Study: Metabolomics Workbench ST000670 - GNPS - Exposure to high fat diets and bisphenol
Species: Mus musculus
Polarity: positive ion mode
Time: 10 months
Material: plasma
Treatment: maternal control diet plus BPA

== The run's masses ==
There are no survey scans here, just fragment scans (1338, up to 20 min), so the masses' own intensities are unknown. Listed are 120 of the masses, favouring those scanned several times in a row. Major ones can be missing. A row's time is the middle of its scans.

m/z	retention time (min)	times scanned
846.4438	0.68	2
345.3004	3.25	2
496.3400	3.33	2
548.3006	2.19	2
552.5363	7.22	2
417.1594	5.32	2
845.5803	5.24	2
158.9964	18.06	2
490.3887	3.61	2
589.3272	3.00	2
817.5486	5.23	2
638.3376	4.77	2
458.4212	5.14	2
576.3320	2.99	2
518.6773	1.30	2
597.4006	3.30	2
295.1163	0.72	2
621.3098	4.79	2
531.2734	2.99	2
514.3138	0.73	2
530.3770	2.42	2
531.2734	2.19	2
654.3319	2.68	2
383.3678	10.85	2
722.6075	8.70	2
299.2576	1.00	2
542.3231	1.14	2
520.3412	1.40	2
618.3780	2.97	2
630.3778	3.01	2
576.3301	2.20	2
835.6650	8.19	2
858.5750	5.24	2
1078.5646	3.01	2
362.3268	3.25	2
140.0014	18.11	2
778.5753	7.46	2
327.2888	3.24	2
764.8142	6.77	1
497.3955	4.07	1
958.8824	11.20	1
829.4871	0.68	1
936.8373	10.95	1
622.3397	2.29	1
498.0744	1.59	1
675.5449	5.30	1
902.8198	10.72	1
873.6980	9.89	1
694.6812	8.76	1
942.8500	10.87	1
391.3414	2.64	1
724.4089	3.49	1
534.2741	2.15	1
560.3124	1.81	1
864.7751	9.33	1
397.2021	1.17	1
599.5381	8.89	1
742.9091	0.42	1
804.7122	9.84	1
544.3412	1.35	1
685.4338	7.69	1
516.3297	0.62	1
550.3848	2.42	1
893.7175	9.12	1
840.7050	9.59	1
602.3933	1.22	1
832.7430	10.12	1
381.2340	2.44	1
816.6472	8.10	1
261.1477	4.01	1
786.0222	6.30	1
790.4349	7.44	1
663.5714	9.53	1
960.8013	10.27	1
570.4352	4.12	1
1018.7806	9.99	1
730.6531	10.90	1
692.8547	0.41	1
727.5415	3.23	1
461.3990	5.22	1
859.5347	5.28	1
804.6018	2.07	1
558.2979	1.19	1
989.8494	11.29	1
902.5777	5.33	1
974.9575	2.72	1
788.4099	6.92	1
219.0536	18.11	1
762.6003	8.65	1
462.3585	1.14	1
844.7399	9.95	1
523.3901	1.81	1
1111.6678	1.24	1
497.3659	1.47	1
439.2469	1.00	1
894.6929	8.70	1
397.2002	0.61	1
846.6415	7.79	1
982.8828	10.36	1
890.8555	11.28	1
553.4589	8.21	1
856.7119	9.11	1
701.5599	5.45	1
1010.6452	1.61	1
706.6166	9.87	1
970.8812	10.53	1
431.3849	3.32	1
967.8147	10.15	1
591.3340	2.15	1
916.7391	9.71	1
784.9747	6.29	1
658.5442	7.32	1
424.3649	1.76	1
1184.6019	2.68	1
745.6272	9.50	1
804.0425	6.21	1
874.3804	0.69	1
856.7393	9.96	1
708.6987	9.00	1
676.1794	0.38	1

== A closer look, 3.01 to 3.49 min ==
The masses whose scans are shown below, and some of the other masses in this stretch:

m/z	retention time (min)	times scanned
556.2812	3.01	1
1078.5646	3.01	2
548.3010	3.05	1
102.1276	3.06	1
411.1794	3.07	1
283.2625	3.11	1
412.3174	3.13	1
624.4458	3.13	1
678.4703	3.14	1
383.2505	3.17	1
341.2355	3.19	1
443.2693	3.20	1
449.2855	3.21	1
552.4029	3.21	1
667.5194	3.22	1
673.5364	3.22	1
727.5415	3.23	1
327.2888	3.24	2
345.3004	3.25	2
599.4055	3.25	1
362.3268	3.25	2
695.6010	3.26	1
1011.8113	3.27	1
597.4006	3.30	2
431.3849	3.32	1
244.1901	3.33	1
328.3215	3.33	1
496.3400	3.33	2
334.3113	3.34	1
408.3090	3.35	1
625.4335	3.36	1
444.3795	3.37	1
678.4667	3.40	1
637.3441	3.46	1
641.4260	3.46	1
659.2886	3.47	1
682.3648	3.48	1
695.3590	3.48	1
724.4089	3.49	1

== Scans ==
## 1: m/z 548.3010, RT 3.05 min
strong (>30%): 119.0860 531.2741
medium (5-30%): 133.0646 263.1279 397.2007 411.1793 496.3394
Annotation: C33H42NO6+; most likely C33H38O6 as [M+NH4]+. No structure assigned. Confidence 0.90.
Peaks: m/z 531.2741 C33H39O6+ (NH3 lost); m/z 411.1793 C24H27O6+; m/z 397.2007 C24H29O5+; m/z 263.1279 C15H19O4+; m/z 133.0646 C9H9O+; m/z 119.0860 C9H11+

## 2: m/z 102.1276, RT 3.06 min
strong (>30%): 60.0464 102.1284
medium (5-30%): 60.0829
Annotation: Best ion formula, uncertain: C6H16N+. A better scan would help confirm this. Much of the strong signal is not assigned to this ion.

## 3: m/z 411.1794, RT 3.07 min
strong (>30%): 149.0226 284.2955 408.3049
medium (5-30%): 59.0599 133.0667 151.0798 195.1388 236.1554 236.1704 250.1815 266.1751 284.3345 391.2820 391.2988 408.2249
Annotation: Best ion formula, uncertain: C24H27O6+. A better scan would help confirm this. Much of the strong signal is not assigned to this ion.

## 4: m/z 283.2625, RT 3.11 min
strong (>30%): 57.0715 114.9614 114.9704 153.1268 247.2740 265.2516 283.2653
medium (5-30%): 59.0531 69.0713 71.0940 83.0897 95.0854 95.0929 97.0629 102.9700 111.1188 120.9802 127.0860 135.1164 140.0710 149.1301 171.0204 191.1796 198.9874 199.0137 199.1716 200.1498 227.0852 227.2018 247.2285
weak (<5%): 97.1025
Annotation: Best ion formula, uncertain: C18H35O2+. Much of the strong signal is not assigned to this ion.

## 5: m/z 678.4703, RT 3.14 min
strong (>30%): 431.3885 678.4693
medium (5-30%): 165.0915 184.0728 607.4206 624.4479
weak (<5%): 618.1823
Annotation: Tentatively the lipid PC 27:1;O (C35H68NO9P, [M+H]+). A better scan would help confirm this. Confidence 0.60.
Peaks: m/z 678.4693 C35H69NO9P+ precursor; m/z 431.3885 C29H51O2+; m/z 184.0728 C5H15NO4P+; m/z 165.0915 C10H13O2+

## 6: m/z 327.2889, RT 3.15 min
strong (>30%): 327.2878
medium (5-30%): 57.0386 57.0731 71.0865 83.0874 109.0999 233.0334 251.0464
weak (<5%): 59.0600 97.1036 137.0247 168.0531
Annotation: Best ion formula, uncertain: C20H39O3+.

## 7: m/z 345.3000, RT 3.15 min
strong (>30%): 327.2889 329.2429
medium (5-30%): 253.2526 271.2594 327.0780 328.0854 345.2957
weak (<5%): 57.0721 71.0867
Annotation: Composition C20H41O4+; not identified further. A better scan would help confirm this.

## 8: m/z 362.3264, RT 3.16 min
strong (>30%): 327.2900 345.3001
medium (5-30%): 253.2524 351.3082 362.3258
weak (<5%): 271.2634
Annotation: Likely the lipid MG 17:0 (C20H40O4, [M+NH4]+). Confidence 0.82.
Peaks: m/z 362.3258 C20H44NO4+ precursor; m/z 345.3001 C20H41O4+ (NH3 lost); m/z 327.2900 C20H39O3+ (H2O + NH3 lost); m/z 271.2634 C17H35O2+ (C3H9NO2 lost); m/z 253.2524 C17H33O+

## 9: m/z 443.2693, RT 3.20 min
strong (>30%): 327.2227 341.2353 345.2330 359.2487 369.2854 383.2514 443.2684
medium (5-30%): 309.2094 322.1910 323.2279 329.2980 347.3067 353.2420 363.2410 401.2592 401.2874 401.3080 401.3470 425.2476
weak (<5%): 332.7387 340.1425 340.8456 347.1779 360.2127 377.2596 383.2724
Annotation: Best ion formula, uncertain: C27H40O3P+. May be an in-source fragment.

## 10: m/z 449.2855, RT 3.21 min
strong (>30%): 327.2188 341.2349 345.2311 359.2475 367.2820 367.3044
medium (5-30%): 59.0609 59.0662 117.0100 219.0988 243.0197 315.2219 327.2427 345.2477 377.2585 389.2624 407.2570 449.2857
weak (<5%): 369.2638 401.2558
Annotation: Neutral losses: C2H4O2 to 389.2624. Fragments with one fitting formula: 59.0609 C2H7N2+.

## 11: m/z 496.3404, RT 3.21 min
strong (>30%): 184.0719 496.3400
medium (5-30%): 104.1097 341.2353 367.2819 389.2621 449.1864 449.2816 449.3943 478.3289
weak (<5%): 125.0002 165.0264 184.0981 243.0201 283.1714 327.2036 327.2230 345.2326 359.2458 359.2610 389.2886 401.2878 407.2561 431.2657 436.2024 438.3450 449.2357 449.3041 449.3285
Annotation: Composition C24H51NO7P+; not identified further.

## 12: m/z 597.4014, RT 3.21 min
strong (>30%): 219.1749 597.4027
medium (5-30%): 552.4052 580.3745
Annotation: [M+NH4]+ of C34H49N3O5; best candidate, uncertain: Cn1c(=O)n(Cc2cc(C(C)(C)C)c(O)c(C(C)(C)C)c2)c(=O)n(Cc2cc(C(C)(C)C)c(O)c(C(C)(C)C)c2)c1=O. This ion alone may not settle the call. Confidence 0.51.
Peaks: m/z 597.4027 C34H53N4O5+ precursor; m/z 580.3745 C34H50N3O5+ (NH3 lost); m/z 552.4052 C33H52N4O3+•; m/z 219.1749 C15H23O+

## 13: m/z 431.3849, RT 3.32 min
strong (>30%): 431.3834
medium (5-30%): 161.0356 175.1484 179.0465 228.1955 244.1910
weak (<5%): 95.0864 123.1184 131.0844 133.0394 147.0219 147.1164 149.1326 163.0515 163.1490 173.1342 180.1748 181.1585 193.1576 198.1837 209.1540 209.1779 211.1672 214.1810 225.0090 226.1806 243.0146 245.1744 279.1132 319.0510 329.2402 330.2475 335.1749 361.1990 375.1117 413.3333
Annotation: Fragments with one fitting formula: 163.1490 C12H19+, 149.1326 C11H17+.

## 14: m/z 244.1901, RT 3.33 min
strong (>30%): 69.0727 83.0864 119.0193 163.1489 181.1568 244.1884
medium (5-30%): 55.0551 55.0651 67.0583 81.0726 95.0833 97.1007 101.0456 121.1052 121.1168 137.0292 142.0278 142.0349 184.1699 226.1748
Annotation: C13H26NO3+; most likely C13H25NO3 as [M+H]+. No structure assigned. Much of the strong signal is not assigned to this ion.

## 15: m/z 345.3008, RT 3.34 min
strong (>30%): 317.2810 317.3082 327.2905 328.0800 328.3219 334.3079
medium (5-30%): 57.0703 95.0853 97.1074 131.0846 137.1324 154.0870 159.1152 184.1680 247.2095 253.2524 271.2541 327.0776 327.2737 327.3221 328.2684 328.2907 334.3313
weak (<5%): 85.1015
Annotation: Comes out with scan 8, and the two masses fit one molecule, C20H40O4, as [M+NH4]+ there and [M+H]+ here. The ion is then C20H41O4+.

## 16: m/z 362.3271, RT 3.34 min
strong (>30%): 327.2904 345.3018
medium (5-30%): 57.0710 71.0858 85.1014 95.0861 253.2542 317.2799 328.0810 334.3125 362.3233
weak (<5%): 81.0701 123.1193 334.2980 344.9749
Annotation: Likely the lipid MG 17:0 (C20H40O4, [M+NH4]+). Confidence 0.81.
Peaks: m/z 362.3233 C20H44NO4+ precursor; m/z 345.3018 C20H41O4+ (NH3 lost); m/z 334.2980 C18H40NO4+ (C2H4 lost); m/z 327.2904 C20H39O3+ (H2O + NH3 lost); m/z 253.2542 C17H33O+; m/z 95.0861 C7H11+; m/z 85.1014 C6H13+; m/z 81.0701 C6H9+; m/z 71.0858 C5H11+; m/z 57.0710 C4H9+

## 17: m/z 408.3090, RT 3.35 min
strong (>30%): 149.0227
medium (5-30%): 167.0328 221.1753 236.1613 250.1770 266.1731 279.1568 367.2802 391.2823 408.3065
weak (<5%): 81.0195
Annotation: C24H42NO4+; most likely C24H38O4 as [M+NH4]+. No structure assigned. Confidence 0.85.
Peaks: m/z 391.2823 C24H39O4+ (NH3 lost); m/z 221.1753 C11H25O4+; m/z 149.0227 C8H5O3+

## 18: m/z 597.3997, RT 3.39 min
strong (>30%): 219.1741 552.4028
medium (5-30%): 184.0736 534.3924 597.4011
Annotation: Tentative formulas, best first: C33H57O9+, score 0.28.

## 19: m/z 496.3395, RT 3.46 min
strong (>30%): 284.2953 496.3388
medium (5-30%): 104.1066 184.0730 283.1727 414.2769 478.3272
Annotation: Best ion formula, uncertain: C24H51NO7P+. A better scan would help confirm this. Confidence 0.68.
Peaks: m/z 496.3388 C24H51NO7P+ precursor; m/z 478.3272 C24H49NO6P+ (H2O lost); m/z 414.2769 C22H41NO4P+; m/z 284.2953 C18H38NO+; m/z 184.0730 C5H15NO4P+; m/z 104.1066 C5H14NO+

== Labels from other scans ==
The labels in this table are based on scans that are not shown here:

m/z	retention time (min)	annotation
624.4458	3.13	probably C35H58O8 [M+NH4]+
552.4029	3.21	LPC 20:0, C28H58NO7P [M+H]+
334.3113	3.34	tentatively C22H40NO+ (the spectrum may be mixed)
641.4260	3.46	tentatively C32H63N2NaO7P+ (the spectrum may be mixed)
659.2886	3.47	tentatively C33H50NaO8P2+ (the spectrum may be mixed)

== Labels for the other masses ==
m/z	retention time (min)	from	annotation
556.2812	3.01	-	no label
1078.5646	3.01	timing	probably [2M+NH4]+ of the molecule that gives 548.3010 (C33H38O6)
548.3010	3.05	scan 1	probably C33H38O6 [M+NH4]+
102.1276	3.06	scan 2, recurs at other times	tentatively C6H16N+ (the spectrum may be mixed) (perhaps background, or a peak's tail)
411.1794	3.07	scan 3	tentatively C24H27O6+ (the spectrum may be mixed)
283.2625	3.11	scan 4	tentatively C18H35O2+ (the spectrum may be mixed)
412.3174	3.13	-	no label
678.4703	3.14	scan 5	tentatively PC 27:1;O, C35H68NO9P [M+H]+
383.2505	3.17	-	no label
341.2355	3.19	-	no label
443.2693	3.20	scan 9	tentatively C27H40O3P+
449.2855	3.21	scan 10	no label
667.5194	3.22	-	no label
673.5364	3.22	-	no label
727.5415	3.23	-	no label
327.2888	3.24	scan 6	tentatively C20H39O3+
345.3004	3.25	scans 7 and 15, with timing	probably [M+H]+ of the molecule that gives 362.3268 (likely MG 17:0)
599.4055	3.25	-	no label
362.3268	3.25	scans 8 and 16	likely MG 17:0, C20H40O4 [M+NH4]+
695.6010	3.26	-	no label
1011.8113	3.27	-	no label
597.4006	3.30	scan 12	tentatively Cn1c(=O)n(Cc2cc(C(C)(C)C)c(O)c(C(C)(C)C)c2)c(=O)n(Cc2cc(C(C)(C)C)c(O)c(C(C)(C)C)c2)c1=O, C34H49N3O5 [M+NH4]+, usually a lab contaminant
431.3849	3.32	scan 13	no label
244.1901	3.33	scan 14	probably C13H25NO3 [M+H]+ (the spectrum may be mixed)
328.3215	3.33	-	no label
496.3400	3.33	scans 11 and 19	probably C24H51NO7P+
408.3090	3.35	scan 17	probably C24H38O4 [M+NH4]+
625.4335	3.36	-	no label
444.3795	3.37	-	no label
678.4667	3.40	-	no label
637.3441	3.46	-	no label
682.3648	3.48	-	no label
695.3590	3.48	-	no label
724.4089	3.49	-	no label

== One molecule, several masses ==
- At 3.05 min, 2 masses probably come from one molecule, C33H38O6: 548.3010 [M+NH4]+ and 1078.5646 [2M+NH4]+.
- At 3.25 min, 2 masses probably come from one molecule, likely MG 17:0 (C20H40O4): 362.3268 [M+NH4]+ and 345.3004 [M+H]+.